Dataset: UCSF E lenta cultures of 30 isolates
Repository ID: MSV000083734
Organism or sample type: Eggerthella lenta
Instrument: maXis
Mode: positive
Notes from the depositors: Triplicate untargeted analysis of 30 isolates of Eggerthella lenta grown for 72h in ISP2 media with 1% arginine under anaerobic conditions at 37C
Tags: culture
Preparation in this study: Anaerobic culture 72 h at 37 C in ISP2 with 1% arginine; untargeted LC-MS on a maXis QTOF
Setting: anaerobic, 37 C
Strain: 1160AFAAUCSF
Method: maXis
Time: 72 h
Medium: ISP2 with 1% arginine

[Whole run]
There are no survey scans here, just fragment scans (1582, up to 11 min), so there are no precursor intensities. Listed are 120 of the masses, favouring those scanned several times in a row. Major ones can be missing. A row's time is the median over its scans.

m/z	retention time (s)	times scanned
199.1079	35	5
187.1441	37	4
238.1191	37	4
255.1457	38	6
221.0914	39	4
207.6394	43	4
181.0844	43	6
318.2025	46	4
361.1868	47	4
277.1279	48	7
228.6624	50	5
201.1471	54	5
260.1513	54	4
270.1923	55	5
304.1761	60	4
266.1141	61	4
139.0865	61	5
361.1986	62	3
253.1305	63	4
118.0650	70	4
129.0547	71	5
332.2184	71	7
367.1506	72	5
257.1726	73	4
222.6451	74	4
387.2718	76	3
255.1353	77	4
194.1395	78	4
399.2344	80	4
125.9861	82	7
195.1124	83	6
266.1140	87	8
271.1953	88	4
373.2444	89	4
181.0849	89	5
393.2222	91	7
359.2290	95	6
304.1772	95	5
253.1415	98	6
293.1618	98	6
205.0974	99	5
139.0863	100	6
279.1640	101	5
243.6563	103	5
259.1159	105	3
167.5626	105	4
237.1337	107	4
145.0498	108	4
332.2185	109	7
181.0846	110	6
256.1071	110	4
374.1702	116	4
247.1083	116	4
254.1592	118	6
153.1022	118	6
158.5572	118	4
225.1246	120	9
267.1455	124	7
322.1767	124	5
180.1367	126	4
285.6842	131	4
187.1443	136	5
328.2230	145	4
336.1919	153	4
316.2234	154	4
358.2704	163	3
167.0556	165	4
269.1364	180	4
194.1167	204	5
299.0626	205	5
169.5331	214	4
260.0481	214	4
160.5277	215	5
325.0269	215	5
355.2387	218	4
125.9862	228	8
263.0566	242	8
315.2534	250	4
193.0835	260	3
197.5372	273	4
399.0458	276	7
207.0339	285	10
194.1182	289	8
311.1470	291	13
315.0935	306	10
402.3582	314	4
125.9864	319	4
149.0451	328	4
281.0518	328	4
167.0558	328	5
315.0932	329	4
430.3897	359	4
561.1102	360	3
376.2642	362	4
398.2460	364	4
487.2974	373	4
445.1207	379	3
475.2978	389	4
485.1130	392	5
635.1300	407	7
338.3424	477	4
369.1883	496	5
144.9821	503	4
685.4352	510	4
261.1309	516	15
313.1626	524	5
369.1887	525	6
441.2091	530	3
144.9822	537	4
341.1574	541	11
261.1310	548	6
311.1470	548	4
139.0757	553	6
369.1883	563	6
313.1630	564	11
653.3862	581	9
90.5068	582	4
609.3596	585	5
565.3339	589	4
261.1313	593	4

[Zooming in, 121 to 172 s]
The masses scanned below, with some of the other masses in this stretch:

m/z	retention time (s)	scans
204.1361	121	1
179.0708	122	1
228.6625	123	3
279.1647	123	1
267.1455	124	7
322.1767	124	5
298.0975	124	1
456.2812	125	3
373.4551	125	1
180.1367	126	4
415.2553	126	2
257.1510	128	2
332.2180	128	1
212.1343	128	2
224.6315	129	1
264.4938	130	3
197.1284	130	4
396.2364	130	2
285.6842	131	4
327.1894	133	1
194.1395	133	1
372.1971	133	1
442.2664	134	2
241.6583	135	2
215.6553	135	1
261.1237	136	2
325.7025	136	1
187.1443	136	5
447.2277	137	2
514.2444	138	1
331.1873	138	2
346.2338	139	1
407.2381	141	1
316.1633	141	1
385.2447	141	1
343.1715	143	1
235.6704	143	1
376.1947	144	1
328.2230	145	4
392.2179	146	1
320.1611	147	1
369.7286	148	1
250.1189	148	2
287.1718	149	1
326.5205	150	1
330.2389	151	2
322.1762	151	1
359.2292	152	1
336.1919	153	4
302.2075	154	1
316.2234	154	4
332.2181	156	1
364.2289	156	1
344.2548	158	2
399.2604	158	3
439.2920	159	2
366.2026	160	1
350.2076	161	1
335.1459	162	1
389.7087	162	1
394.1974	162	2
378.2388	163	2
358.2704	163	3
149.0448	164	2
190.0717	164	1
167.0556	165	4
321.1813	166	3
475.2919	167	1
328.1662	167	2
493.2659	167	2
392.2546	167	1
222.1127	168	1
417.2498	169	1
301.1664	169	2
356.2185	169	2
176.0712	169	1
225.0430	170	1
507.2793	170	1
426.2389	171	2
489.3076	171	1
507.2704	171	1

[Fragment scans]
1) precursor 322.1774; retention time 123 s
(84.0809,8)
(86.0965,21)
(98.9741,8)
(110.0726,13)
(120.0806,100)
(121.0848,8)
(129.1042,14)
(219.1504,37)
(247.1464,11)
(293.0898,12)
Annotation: Ion C16H24N3O4+, likely [M+H]+ of C16H23N3O4; structure open.
Peak formulas, by exact mass:
- 219.1504 C13H19N2O+
- 120.0806 C8H10N+
- 86.0965 C5H12N+
- 84.0809 C5H10N+
Possible structures for C16H23N3O4 [M+H]+ (probability):
- Phe-Val-Gly, CC(C)C(NC(=O)C(N)Cc1ccccc1)C(=O)NCC(=O)O 0.17
- Val-Phe-Gly, CC(C)C(N)C(=O)NC(Cc1ccccc1)C(=O)NCC(=O)O 0.08
- Phe-Gly-Val, CC(C)C(NC(=O)CNC(=O)C(N)Cc1ccccc1)C(=O)O 0.04
- something else 0.71

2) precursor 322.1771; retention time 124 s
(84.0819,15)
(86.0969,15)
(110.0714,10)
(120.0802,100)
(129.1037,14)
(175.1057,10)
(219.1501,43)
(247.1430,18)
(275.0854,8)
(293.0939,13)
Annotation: Ion C16H24N3O4+, likely [M+H]+ of C16H23N3O4; structure open.
Peak formulas, by exact mass:
- 247.1430 C14H19N2O2+ (C2H5NO2 lost)
- 219.1501 C13H19N2O+
- 120.0802 C8H10N+
- 110.0714 C5H8N3+
- 86.0969 C5H12N+
- 84.0819 C5H10N+
Possible structures for C16H23N3O4 [M+H]+ (probability):
- Phe-Val-Gly, CC(C)C(NC(=O)C(N)Cc1ccccc1)C(=O)NCC(=O)O 0.17
- Val-Phe-Gly, CC(C)C(N)C(=O)NC(Cc1ccccc1)C(=O)NCC(=O)O 0.08
- Phe-Gly-Val, CC(C)C(NC(=O)CNC(=O)C(N)Cc1ccccc1)C(=O)O 0.04
- something else 0.71

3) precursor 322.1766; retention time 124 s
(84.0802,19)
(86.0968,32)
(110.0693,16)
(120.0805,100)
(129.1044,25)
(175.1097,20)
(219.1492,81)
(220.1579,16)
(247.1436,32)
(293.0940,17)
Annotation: Ion C16H24N3O4+, likely [M+H]+ of C16H23N3O4; structure open.
Peak formulas, by exact mass:
- 247.1436 C14H19N2O2+ (C2H5NO2 lost)
- 220.1579 C13H20N2O+•
- 219.1492 C13H19N2O+
- 175.1097 C10H13N3+•
- 120.0805 C8H10N+
- 86.0968 C5H12N+
- 84.0802 C5H10N+
Possible structures for C16H23N3O4 [M+H]+ (probability):
- Phe-Val-Gly, CC(C)C(NC(=O)C(N)Cc1ccccc1)C(=O)NCC(=O)O 0.17
- Val-Phe-Gly, CC(C)C(N)C(=O)NC(Cc1ccccc1)C(=O)NCC(=O)O 0.08
- Phe-Gly-Val, CC(C)C(NC(=O)CNC(=O)C(N)Cc1ccccc1)C(=O)O 0.04
- something else 0.71

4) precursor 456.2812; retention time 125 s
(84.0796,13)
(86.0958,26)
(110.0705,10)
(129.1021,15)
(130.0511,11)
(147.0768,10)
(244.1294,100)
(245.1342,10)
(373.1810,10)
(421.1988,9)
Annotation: Ion C21H38N5O6+, likely [M+H]+ of C21H37N5O6; structure open.
Peak formulas, by exact mass:
- 244.1294 C10H18N3O4+
- 147.0768 C5H11N2O3+
- 130.0511 C5H8NO3+
- 129.1021 C6H13N2O+
- 110.0705 C5H8N3+
- 86.0958 C5H12N+

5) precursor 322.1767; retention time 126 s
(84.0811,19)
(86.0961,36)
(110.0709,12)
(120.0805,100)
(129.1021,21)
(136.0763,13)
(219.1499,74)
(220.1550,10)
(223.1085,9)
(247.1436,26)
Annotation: Ion C16H24N3O4+, likely [M+H]+ of C16H23N3O4; structure open.
Peak formulas, by exact mass:
- 247.1436 C14H19N2O2+ (C2H5NO2 lost)
- 223.1085 C11H15N2O3+ (C5H9NO lost)
- 219.1499 C13H19N2O+
- 136.0763 C8H10NO+
- 129.1021 C6H13N2O+
- 120.0805 C8H10N+
- 110.0709 C5H8N3+
- 86.0961 C5H12N+
- 84.0811 C5H10N+
Possible structures for C16H23N3O4 [M+H]+ (probability):
- Phe-Val-Gly, CC(C)C(NC(=O)C(N)Cc1ccccc1)C(=O)NCC(=O)O 0.17
- Val-Phe-Gly, CC(C)C(N)C(=O)NC(Cc1ccccc1)C(=O)NCC(=O)O 0.08
- Phe-Gly-Val, CC(C)C(NC(=O)CNC(=O)C(N)Cc1ccccc1)C(=O)O 0.04
- something else 0.71

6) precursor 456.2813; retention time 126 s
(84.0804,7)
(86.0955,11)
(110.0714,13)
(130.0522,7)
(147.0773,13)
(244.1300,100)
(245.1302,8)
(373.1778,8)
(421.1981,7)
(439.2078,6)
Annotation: Ion C21H38N5O6+, likely [M+H]+ of C21H37N5O6; structure open.
Peak formulas, by exact mass:
- 245.1302 C14H17N2O2+
- 244.1300 C10H18N3O4+
- 147.0773 C5H11N2O3+
- 110.0714 C5H8N3+
- 84.0804 C5H10N+

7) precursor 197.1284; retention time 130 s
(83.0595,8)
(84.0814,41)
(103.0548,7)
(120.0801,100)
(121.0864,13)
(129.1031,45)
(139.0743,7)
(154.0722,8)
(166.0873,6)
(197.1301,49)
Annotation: Composition C10H17N2O2+; not identified further.
Peak formulas, by exact mass:
- 197.1301 C10H17N2O2+ (precursor)
- 166.0873 C9H12NO2+ (CH5N lost)
- 129.1031 C6H13N2O+ (C4H4O lost)
- 120.0801 C8H10N+ (C2H7NO2 lost)
- 103.0548 C8H7+
- 84.0814 C5H10N+
Possible structures for C10H16N2O2 [M+H]+ (probability):
- N-(2-oxoazepan-3-yl)but-2-enamide, CC=CC(=O)NC1CCCCNC1=O 0.15
- something else 0.85

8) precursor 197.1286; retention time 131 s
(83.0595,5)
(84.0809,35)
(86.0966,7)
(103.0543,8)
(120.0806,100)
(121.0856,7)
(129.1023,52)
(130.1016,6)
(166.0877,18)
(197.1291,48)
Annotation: Composition C10H17N2O2+; not identified further.
Peak formulas, by exact mass:
- 197.1291 C10H17N2O2+ (precursor)
- 129.1023 C6H13N2O+ (C4H4O lost)
- 120.0806 C8H10N+ (C2H7NO2 lost)
- 103.0543 C8H7+
- 86.0966 C5H12N+
- 84.0809 C5H10N+
Possible structures for C10H16N2O2 [M+H]+ (probability):
- N-(2-oxoazepan-3-yl)but-2-enamide, CC=CC(=O)NC1CCCCNC1=O 0.16
- something else 0.84

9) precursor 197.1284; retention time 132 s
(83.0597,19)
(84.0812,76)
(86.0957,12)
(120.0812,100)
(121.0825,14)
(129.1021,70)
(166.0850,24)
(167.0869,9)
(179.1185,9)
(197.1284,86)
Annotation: Composition C10H17N2O2+; not identified further.
Peak formulas, by exact mass:
- 197.1284 C10H17N2O2+ (precursor)
- 179.1185 C10H15N2O+ (H2O lost)
- 129.1021 C6H13N2O+ (C4H4O lost)
- 120.0812 C8H10N+ (C2H7NO2 lost)
- 86.0957 C5H12N+
- 84.0812 C5H10N+
- 83.0597 C4H7N2+
Possible structures for C10H16N2O2 [M+H]+ (probability):
- N-(2-oxoazepan-3-yl)but-2-enamide, CC=CC(=O)NC1CCCCNC1=O 0.15
- something else 0.85

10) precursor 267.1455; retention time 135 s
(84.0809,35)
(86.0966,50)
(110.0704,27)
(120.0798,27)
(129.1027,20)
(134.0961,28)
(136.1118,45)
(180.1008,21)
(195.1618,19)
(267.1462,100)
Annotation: Ion formula probably C12H19N4O3+.
Peak formulas, by exact mass:
- 267.1462 C12H19N4O3+ (precursor)
- 195.1618 C10H19N4+ (C2O3 lost)
- 180.1008 C8H12N4O+•
- 136.1118 C9H14N+
- 134.0961 C9H12N+
- 129.1027 C6H13N2O+
- 86.0966 C5H12N+
- 84.0809 C5H10N+

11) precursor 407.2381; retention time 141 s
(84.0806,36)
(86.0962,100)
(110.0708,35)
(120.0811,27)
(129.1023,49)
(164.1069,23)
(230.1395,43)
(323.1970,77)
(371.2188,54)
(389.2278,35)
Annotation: Ion formula probably C18H35N2O8+. A better scan would help confirm this.
Peak formulas, by exact mass:
- 389.2278 C18H33N2O7+ (H2O lost)
- 371.2188 C18H31N2O6+ (2 H2O lost)
- 323.1970 C17H27N2O4+
- 230.1395 C11H20NO4+
- 164.1069 C10H14NO+
- 129.1023 C6H13N2O+
- 120.0811 C8H10N+
- 86.0962 C5H12N+
- 84.0806 C5H10N+

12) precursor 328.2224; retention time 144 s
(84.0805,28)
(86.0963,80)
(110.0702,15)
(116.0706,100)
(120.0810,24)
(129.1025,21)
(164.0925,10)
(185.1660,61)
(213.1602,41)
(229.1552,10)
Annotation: Ion C16H30N3O4+, likely [M+H]+ of C16H29N3O4; structure open.
Peak formulas, by exact mass:
- 229.1552 C11H21N2O3+ (C5H9NO lost)
- 213.1602 C11H21N2O2+
- 185.1660 C10H21N2O+
- 164.0925 C6H14NO4+
- 129.1025 C6H13N2O+
- 120.0810 C8H10N+
- 116.0706 C5H10NO2+
- 86.0963 C5H12N+
- 84.0805 C5H10N+
Possible structures for C16H29N3O4 [M+H]+ (probability):
- Val-Leu-Pro, CC(C)CC(NC(=O)C(N)C(C)C)C(=O)N1CCCC1C(=O)O 0.04
- Leu-Val-Pro, CC(C)CC(N)C(=O)NC(C(=O)N1CCCC1C(=O)O)C(C)C 0.04
- Val-Ile-Pro, CCC(C)C(NC(=O)C(N)C(C)C)C(=O)N1CCCC1C(=O)O 0.03
- Ile-Val-Pro, CCC(C)C(N)C(=O)NC(C(=O)N1CCCC1C(=O)O)C(C)C 0.03
- something else 0.86

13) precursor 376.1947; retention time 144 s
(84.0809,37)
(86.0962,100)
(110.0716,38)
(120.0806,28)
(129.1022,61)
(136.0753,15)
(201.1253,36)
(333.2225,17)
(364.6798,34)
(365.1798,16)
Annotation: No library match. No formula scored well. Fragments with one fitting formula: 120.0806 C8H10N+, 86.0962 C5H12N+, 84.0809 C5H10N+. Commonly read as 120.0806 (phenylalanine immonium), 86.0962 (leucine or isoleucine immonium), 84.0809 (lysine or pipecolate immonium), though other structures fit.

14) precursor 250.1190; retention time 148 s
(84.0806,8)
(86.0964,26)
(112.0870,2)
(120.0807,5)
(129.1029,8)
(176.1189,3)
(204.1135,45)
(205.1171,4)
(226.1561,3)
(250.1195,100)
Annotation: Ion formula probably C12H16N3O3+.
Peak formulas, by exact mass:
- 250.1195 C12H16N3O3+ (precursor)
- 204.1135 C11H14N3O+ (CH2O2 lost)
- 176.1189 C10H14N3+ (C2H2O3 lost)
- 129.1029 C6H13N2O+
- 120.0807 C8H10N+
- 112.0870 C5H10N3+
- 86.0964 C5H12N+
- 84.0806 C5H10N+

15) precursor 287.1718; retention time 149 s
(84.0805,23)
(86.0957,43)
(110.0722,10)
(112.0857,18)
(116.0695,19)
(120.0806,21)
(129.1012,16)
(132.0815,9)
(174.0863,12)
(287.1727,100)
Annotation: Ion C12H23N4O4+, likely [M+H]+ of C12H22N4O4; structure open. Likely class: Carboxylic acids and derivatives.
Peak formulas, by exact mass:
- 287.1727 C12H23N4O4+ (precursor)
- 132.0815 C9H10N+
- 120.0806 C8H10N+
- 110.0722 C5H8N3+
- 86.0957 C5H12N+
- 84.0805 C5H10N+

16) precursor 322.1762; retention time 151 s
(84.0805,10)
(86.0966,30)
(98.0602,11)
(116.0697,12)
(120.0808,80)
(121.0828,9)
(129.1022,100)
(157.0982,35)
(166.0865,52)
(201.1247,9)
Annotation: Ion C16H24N3O4+, likely [M+H]+ of C16H23N3O4; structure open.
Peak formulas, by exact mass:
- 201.1247 C9H17N2O3+
- 166.0865 C9H12NO2+
- 157.0982 C7H13N2O2+
- 129.1022 C6H13N2O+
- 120.0808 C8H10N+
- 98.0602 C5H8NO+
- 86.0966 C5H12N+
- 84.0805 C5H10N+

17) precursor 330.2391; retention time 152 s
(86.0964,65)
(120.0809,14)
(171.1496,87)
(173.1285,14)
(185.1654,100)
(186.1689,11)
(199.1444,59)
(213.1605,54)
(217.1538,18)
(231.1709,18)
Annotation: Ion C16H32N3O4+, likely [M+H]+ of C16H31N3O4; structure open.
Peak formulas, by exact mass:
- 231.1709 C11H23N2O3+ (C5H9NO lost)
- 217.1538 C10H21N2O3+
- 213.1605 C11H21N2O2+
- 199.1444 C10H19N2O2+
- 185.1654 C10H21N2O+
- 173.1285 C8H17N2O2+
- 171.1496 C9H19N2O+
- 120.0809 C8H10N+
- 86.0964 C5H12N+
Possible structures for C16H31N3O4 [M+H]+ (probability):
- Leu-Val-Val, CC(C)CC(N)C(=O)NC(C(=O)NC(C(=O)O)C(C)C)C(C)C 0.08
- Ile-Val-Val, CCC(C)C(N)C(=O)NC(C(=O)NC(C(=O)O)C(C)C)C(C)C 0.04
- something else 0.88

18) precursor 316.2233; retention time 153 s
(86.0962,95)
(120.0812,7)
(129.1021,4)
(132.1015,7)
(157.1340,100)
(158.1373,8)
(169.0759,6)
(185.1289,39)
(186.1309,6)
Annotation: Ion C15H30N3O4+, likely [M+H]+ of C15H29N3O4; structure open.
Peak formulas, by exact mass:
- 185.1289 C9H17N2O2+
- 169.0759 C11H9N2+
- 157.1340 C8H17N2O+
- 132.1015 C6H14NO2+
- 129.1021 C6H13N2O+
- 120.0812 C8H10N+
- 86.0962 C5H12N+
Possible structures for C15H29N3O4 [M+H]+ (probability):
- Ala-Ile-Ile, CCC(C)C(NC(=O)C(NC(=O)C(C)N)C(C)CC)C(=O)O 0.08
- Ala-Ile-Leu, CCC(C)C(NC(=O)C(C)N)C(=O)NC(CC(C)C)C(=O)O 0.06
- Ala-Leu-Ile, CCC(C)C(NC(=O)C(CC(C)C)NC(=O)C(C)N)C(=O)O 0.05
- Ala-Leu-Leu, CC(C)CC(NC(=O)C(CC(C)C)NC(=O)C(C)N)C(=O)O 0.03
- something else 0.78

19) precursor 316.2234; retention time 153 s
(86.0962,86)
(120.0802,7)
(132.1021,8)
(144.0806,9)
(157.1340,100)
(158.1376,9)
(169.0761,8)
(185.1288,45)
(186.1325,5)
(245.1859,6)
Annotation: Ion C15H30N3O4+, likely [M+H]+ of C15H29N3O4; structure open.
Peak formulas, by exact mass:
- 245.1859 C12H25N2O3+ (C3H5NO lost)
- 185.1288 C9H17N2O2+
- 169.0761 C11H9N2+
- 157.1340 C8H17N2O+
- 144.0806 C10H10N+
- 132.1021 C6H14NO2+
- 120.0802 C8H10N+
- 86.0962 C5H12N+

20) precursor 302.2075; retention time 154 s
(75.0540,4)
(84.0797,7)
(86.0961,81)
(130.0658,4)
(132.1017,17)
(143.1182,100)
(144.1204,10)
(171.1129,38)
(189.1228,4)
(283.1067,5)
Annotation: Level 3: related to the [M+H]+ ion of Gly-Ile, CCC(C)C(NC(=O)CN)C(=O)O, with +C6H11NO (+113.0841 Da). Likely C14H27N3O4, observed as [M+H]+. The scaffold is a hypothesis.
Peak formulas, by exact mass:
- 189.1228 C8H17N2O3+
- 171.1129 C8H15N2O2+
- 143.1182 C7H15N2O+
- 132.1017 C6H14NO2+
- 86.0961 C5H12N+

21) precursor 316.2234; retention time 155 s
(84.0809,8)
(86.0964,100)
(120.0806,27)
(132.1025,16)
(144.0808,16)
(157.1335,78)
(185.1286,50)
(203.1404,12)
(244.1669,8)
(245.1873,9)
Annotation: Ion C15H30N3O4+, likely [M+H]+ of C15H29N3O4; structure open.
Peak formulas, by exact mass:
- 245.1873 C12H25N2O3+ (C3H5NO lost)
- 244.1669 C11H22N3O3+ (C4H8O lost)
- 203.1404 C9H19N2O3+
- 185.1286 C9H17N2O2+
- 157.1335 C8H17N2O+
- 144.0808 C10H10N+
- 132.1025 C6H14NO2+
- 120.0806 C8H10N+
- 86.0964 C5H12N+
- 84.0809 C5H10N+

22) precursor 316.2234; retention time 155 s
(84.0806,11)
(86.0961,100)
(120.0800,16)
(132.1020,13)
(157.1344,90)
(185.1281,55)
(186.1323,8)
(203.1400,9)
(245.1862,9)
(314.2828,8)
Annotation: Ion C15H30N3O4+, likely [M+H]+ of C15H29N3O4; structure open.
Peak formulas, by exact mass:
- 245.1862 C12H25N2O3+ (C3H5NO lost)
- 203.1400 C9H19N2O3+
- 185.1281 C9H17N2O2+
- 157.1344 C8H17N2O+
- 132.1020 C6H14NO2+
- 120.0800 C8H10N+
- 86.0961 C5H12N+
- 84.0806 C5H10N+

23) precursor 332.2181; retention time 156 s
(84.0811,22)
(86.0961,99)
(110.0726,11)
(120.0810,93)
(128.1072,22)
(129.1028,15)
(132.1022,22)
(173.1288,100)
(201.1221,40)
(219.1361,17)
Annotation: Ion C15H30N3O5+, likely [M+H]+ of C15H29N3O5; structure open.
Peak formulas, by exact mass:
- 219.1361 C12H17N3O+•
- 173.1288 C8H17N2O2+
- 132.1022 C6H14NO2+
- 129.1028 C6H13N2O+
- 128.1072 C7H14NO+
- 120.0810 C8H10N+
- 86.0961 C5H12N+
- 84.0811 C5H10N+

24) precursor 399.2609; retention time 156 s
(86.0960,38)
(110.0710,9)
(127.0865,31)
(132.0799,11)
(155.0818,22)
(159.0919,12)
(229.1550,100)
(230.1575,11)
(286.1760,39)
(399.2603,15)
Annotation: Ion C19H35N4O5+, likely [M+H]+ of C19H34N4O5; structure open.
Peak formulas, by exact mass:
- 399.2603 C19H35N4O5+ (precursor)
- 286.1760 C13H24N3O4+
- 229.1550 C11H21N2O3+
- 159.0919 C10H11N2+
- 155.0818 C7H11N2O2+
- 127.0865 C6H11N2O+
- 110.0710 C5H8N3+
- 86.0960 C5H12N+

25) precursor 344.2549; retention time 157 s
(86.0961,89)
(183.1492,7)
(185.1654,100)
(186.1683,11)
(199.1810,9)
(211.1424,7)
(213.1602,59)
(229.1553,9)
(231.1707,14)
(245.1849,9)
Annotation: Ion C17H34N3O4+, likely [M+H]+ of C17H33N3O4; structure open.
Peak formulas, by exact mass:
- 245.1849 C12H25N2O3+ (C5H9NO lost)
- 231.1707 C11H23N2O3+
- 229.1553 C11H21N2O3+
- 213.1602 C11H21N2O2+
- 199.1810 C11H23N2O+
- 185.1654 C10H21N2O+
- 183.1492 C10H19N2O+
- 86.0961 C5H12N+

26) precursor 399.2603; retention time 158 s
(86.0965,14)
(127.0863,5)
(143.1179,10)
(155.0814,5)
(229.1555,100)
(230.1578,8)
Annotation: Level 3: related to the [M+H]+ ion of diprotin A, CCC(C)C(N)C(=O)N1CCCC1C(=O)NC(C(=O)O)C(C)CC, with +C2H3NO (+57.0215 Da). Likely C19H34N4O5, observed as [M+H]+. The scaffold is a hypothesis.
Peak formulas, by exact mass:
- 229.1555 C11H21N2O3+
- 155.0814 C7H11N2O2+
- 143.1179 C7H15N2O+
- 127.0863 C6H11N2O+
- 86.0965 C5H12N+

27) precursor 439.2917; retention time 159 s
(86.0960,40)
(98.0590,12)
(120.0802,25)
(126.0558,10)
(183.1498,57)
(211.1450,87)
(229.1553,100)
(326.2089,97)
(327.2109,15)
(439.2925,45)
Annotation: Ion C22H39N4O5+, likely [M+H]+ of C22H38N4O5; structure open.
Peak formulas, by exact mass:
- 439.2925 C22H39N4O5+ (precursor)
- 326.2089 C16H28N3O4+
- 229.1553 C11H21N2O3+
- 211.1450 C11H19N2O2+
- 183.1498 C10H19N2O+
- 126.0558 C6H8NO2+
- 120.0802 C8H10N+
- 86.0960 C5H12N+
Possible structures for C22H38N4O5 [M+H]+ (probability):
- CC(C)CC(N)C(=O)N1CCCC1C(=O)N1CCCC1C(=O)NC(CC(C)C)C(=O)O 0.09
- CCC(C)C(N)C(=O)N1CCCC1C(=O)N1CCCC1C(=O)NC(CC(C)C)C(=O)O (in silico) 0.07
- CCC(C)C(NC(=O)C1CCCN1C(=O)C1CCCN1C(=O)C(N)CC(C)C)C(=O)O (in silico) 0.04
- CCC(C)C(N)C(=O)N1CCCC1C(=O)N1CCCC1C(=O)NC(C(=O)O)C(C)CC (in silico) 0.04
- something else 0.76

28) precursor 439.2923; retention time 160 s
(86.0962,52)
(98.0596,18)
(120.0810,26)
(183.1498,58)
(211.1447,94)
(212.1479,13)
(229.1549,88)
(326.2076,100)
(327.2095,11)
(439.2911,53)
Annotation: Ion C22H39N4O5+, likely [M+H]+ of C22H38N4O5; structure open. Likely class: Polypeptides.
Peak formulas, by exact mass:
- 439.2911 C22H39N4O5+ (precursor)
- 326.2076 C16H28N3O4+
- 229.1549 C11H21N2O3+
- 211.1447 C11H19N2O2+
- 183.1498 C10H19N2O+
- 120.0810 C8H10N+
- 98.0596 C5H8NO+
- 86.0962 C5H12N+
Possible structures for C22H38N4O5 [M+H]+ (probability):
- CC(C)CC(N)C(=O)N1CCCC1C(=O)N1CCCC1C(=O)NC(CC(C)C)C(=O)O 0.09
- CCC(C)C(N)C(=O)N1CCCC1C(=O)N1CCCC1C(=O)NC(CC(C)C)C(=O)O (in silico) 0.07
- CCC(C)C(NC(=O)C1CCCN1C(=O)C1CCCN1C(=O)C(N)CC(C)C)C(=O)O (in silico) 0.04
- CCC(C)C(N)C(=O)N1CCCC1C(=O)N1CCCC1C(=O)NC(C(=O)O)C(C)CC (in silico) 0.04
- something else 0.76

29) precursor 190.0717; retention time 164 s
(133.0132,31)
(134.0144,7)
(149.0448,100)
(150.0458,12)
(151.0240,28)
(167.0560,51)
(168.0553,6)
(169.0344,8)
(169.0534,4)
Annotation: Reads as siloxane background ion.

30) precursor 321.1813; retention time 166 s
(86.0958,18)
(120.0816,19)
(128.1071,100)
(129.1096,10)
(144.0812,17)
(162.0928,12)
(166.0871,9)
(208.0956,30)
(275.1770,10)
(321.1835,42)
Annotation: Ion C17H25N2O4+, likely [M+H]+ of C17H24N2O4; structure open.
Peak formulas, by exact mass:
- 321.1835 C17H25N2O4+ (precursor)
- 275.1770 C16H23N2O2+ (CH2O2 lost)
- 166.0871 C9H12NO2+
- 144.0812 C10H10N+
- 128.1071 C7H14NO+
- 120.0816 C8H10N+
- 86.0958 C5H12N+
Possible structures for C17H24N2O4 [M+H]+ (probability):
- CC(=O)NC(CC(C)C)C(=O)NC(Cc1ccccc1)C(=O)O 0.14
- something else 0.86

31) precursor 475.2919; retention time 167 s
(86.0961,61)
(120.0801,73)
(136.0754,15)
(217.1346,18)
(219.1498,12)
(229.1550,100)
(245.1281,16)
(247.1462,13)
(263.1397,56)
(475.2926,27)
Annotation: Ion formula probably C25H39N4O5+.
Peak formulas, by exact mass:
- 475.2926 C25H39N4O5+ (precursor)
- 263.1397 C14H19N2O3+
- 245.1281 C14H17N2O2+
- 229.1550 C11H21N2O3+
- 219.1498 C13H19N2O+
- 217.1346 C13H17N2O+
- 136.0754 C8H10NO+
- 120.0801 C8H10N+
- 86.0961 C5H12N+

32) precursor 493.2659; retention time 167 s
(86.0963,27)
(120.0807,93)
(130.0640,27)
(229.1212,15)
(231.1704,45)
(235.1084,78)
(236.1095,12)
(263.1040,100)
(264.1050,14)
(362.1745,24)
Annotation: Ion C24H37N4O7+, likely [M+H]+ of C24H36N4O7; structure open.
Peak formulas, by exact mass:
- 362.1745 C23H24NO3+
- 263.1040 C13H15N2O4+
- 235.1084 C12H15N2O3+
- 231.1704 C11H23N2O3+
- 229.1212 C13H15N3O+•
- 120.0807 C8H10N+
- 86.0963 C5H12N+

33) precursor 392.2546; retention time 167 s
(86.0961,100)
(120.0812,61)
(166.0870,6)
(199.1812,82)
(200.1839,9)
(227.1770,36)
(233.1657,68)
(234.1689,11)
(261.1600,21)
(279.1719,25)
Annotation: Ion C21H34N3O4+, likely [M+H]+ of C21H33N3O4; structure open. Likely class: Polypeptides.
Peak formulas, by exact mass:
- 279.1719 C15H23N2O3+
- 261.1600 C15H21N2O2+
- 233.1657 C14H21N2O+
- 227.1770 C12H23N2O2+
- 199.1812 C11H23N2O+
- 166.0870 C9H12NO2+
- 120.0812 C8H10N+
- 86.0961 C5H12N+
Possible structures for C21H33N3O4 [M+H]+ (probability):
- Leu-Leu-Phe, CC(C)CC(N)C(=O)NC(CC(C)C)C(=O)NC(Cc1ccccc1)C(=O)O 0.14
- Ile-Leu-Phe, CCC(C)C(N)C(=O)NC(CC(C)C)C(=O)NC(Cc1ccccc1)C(=O)O 0.05
- Ile-Ile-Phe, CCC(C)C(N)C(=O)NC(C(=O)NC(Cc1ccccc1)C(=O)O)C(C)CC 0.04
- Leu-Ile-Phe, CCC(C)C(NC(=O)C(N)CC(C)C)C(=O)NC(Cc1ccccc1)C(=O)O 0.03
- something else 0.74

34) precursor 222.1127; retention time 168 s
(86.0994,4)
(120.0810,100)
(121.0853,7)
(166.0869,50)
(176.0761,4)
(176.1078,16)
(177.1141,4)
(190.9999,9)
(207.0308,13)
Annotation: Likely 3-phenyl-2-(propanoylamino)propanoic acid, CCC(=O)NC(Cc1ccccc1)C(=O)O (C12H15NO3, [M+H]+).
Peak formulas, by exact mass:
- 176.1078 C11H14NO+ (CH2O2 lost)
- 166.0869 C9H12NO2+ (*NC(Cc1ccccc1)C(=O)O)
- 120.0810 C8H10N+ phenylalanine immonium
Possible structures for C12H15NO3 [M+H]+ (probability):
- 3-phenyl-2-(propanoylamino)propanoic acid, CCC(=O)NC(Cc1ccccc1)C(=O)O 0.70
- something else 0.30

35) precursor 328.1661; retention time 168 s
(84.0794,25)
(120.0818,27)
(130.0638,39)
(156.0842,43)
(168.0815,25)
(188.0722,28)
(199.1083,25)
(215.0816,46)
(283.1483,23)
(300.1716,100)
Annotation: Ion formula probably C18H22N3O3+.
Peak formulas, by exact mass:
- 300.1716 C17H22N3O2+ (CO lost)
- 215.0816 C12H11N2O2+
- 199.1083 C9H15N2O3+
- 168.0815 C12H10N+
- 120.0818 C8H10N+
Possible structures for C18H21N3O3 [M+H]+ (probability):
- CC1c2[nH]c3ccccc3c2CC2C(=O)N(CCCO)CC(=O)N21 0.18
- CC12C(=O)N(CCCO)CC(=O)N1CCc1c2[nH]c2ccccc12 0.05
- CC1(C)c2[nH]c3ccccc3c2CC2C(=O)N(CCO)CC(=O)N21 0.04
- something else 0.73

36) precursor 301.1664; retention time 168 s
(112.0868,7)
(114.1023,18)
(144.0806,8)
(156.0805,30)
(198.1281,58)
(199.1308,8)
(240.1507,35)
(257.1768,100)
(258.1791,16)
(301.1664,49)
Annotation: Ion formula probably C16H21N4O2+.
Peak formulas, by exact mass:
- 301.1664 C16H21N4O2+ (precursor)
- 257.1768 C15H21N4+ (CO2 lost)
- 240.1507 C15H18N3+ (CH3NO2 lost)
- 198.1281 C14H16N+
- 156.0805 C11H10N+
- 144.0806 C10H10N+
- 114.1023 C5H12N3+
- 112.0868 C5H10N3+

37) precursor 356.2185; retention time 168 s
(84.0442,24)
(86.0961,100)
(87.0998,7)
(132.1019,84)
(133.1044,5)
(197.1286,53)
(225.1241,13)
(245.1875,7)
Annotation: Composition C17H30N3O5+; not identified further.
Peak formulas, by exact mass:
- 245.1875 C12H25N2O3+
- 225.1241 C11H17N2O3+
- 197.1286 C10H17N2O2+
- 132.1019 C6H14NO2+
- 86.0961 C5H12N+
- 84.0442 C4H6NO+

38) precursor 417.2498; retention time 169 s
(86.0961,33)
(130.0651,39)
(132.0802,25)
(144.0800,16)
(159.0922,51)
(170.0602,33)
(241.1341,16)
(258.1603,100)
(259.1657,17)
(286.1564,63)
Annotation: [M+H]+ of C22H32N4O4; a weak lead is CCC(C)C(NC(=O)C(NC(=O)C(N)Cc1c[nH]c2ccccc12)C(C)C)C(=O)O or something close to it.
Peak formulas, by exact mass:
- 286.1564 C16H20N3O2+
- 258.1603 C15H20N3O+
- 241.1341 C15H17N2O+
- 170.0602 C11H8NO+
- 159.0922 C10H11N2+
- 132.0802 C9H10N+
- 130.0651 C9H8N+
- 86.0961 C5H12N+
Possible structures for C22H32N4O4 [M+H]+ (probability):
- CCC(C)C(NC(=O)C(NC(=O)C(N)Cc1c[nH]c2ccccc12)C(C)C)C(=O)O 0.37
- CC(C)CC(NC(=O)C(NC(=O)C(N)Cc1c[nH]c2ccccc12)C(C)C)C(=O)O 0.17
- something else 0.46

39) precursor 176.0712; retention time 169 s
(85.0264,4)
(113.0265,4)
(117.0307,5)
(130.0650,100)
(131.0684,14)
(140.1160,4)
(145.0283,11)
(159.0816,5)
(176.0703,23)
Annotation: Ion C10H10NO2+, likely [M+H]+ of C10H9NO2; structure open. A better scan would help confirm this.
Peak formulas, by exact mass:
- 176.0703 C10H10NO2+ (precursor)
- 145.0283 C9H5O2+ (CH5N lost)
- 130.0650 C9H8N+ (CH2O2 lost)

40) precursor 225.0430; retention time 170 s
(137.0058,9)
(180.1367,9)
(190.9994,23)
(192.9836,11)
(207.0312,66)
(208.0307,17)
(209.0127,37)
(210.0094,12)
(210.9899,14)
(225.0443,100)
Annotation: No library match. No formula scored well. Neutral losses: H2O to 207.0312.

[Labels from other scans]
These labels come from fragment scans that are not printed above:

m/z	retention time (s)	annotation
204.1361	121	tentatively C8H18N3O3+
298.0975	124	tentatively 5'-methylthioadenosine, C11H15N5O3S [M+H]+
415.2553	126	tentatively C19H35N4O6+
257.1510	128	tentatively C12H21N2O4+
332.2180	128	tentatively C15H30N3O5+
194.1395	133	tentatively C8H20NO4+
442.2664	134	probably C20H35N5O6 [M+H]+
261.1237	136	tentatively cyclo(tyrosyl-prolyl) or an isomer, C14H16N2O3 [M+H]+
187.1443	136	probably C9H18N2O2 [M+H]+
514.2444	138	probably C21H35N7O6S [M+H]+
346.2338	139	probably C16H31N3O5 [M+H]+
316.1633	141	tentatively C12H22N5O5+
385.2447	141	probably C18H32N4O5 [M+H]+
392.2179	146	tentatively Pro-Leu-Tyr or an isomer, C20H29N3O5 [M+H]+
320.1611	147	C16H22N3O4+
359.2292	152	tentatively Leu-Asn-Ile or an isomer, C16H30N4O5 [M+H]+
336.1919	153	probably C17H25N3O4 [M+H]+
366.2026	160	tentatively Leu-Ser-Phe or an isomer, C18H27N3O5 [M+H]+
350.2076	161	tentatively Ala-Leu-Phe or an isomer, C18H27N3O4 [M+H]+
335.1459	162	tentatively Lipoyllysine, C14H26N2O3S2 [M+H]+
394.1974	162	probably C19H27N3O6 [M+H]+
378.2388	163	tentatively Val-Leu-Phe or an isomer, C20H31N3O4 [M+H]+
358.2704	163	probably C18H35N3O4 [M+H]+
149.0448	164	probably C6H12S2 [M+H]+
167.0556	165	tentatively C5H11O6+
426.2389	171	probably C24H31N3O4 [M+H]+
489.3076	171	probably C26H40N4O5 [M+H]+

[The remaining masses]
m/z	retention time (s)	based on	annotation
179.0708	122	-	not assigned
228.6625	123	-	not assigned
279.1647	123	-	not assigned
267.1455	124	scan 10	tentatively C12H19N4O3+
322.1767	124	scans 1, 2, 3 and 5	probably C16H23N3O4 [M+H]+
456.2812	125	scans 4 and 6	probably C21H37N5O6 [M+H]+
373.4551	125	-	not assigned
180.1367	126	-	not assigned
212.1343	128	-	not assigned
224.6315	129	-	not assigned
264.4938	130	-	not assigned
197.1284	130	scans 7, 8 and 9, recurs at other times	C10H17N2O2+ (perhaps background, or a peak's tail)
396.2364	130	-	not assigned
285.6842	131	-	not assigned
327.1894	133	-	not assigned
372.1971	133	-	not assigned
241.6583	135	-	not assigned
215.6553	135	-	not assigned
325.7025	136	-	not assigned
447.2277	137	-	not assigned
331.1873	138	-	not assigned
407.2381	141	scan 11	tentatively C18H35N2O8+
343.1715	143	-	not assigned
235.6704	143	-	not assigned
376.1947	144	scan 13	not assigned
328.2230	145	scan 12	probably C16H29N3O4 [M+H]+
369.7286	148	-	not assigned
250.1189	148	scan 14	tentatively C12H16N3O3+
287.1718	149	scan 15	probably C12H22N4O4 [M+H]+
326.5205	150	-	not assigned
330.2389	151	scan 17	probably C16H31N3O4 [M+H]+
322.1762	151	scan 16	probably C16H23N3O4 [M+H]+
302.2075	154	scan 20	probably C14H27N3O4 [M+H]+
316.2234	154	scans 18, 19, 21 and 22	probably C15H29N3O4 [M+H]+
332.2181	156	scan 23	probably C15H29N3O5 [M+H]+
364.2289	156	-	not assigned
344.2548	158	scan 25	probably C17H33N3O4 [M+H]+
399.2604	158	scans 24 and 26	probably C19H34N4O5 [M+H]+
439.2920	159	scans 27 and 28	probably C22H38N4O5 [M+H]+
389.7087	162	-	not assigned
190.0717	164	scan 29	probably a siloxane background ion
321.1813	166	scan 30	probably C17H24N2O4 [M+H]+
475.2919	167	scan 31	tentatively C25H39N4O5+
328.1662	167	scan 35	tentatively C18H22N3O3+
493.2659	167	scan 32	probably C24H36N4O7 [M+H]+
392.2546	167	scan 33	probably C21H33N3O4 [M+H]+
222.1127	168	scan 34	likely 3-phenyl-2-(propanoylamino)propanoic acid, C12H15NO3 [M+H]+
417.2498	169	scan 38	tentatively CCC(C)C(NC(=O)C(NC(=O)C(N)Cc1c[nH]c2ccccc12)C(C)C)C(=O)O or an isomer, C22H32N4O4 [M+H]+
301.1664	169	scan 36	tentatively C16H21N4O2+
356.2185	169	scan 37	C17H30N3O5+
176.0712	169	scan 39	probably C10H9NO2 [M+H]+
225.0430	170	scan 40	not assigned
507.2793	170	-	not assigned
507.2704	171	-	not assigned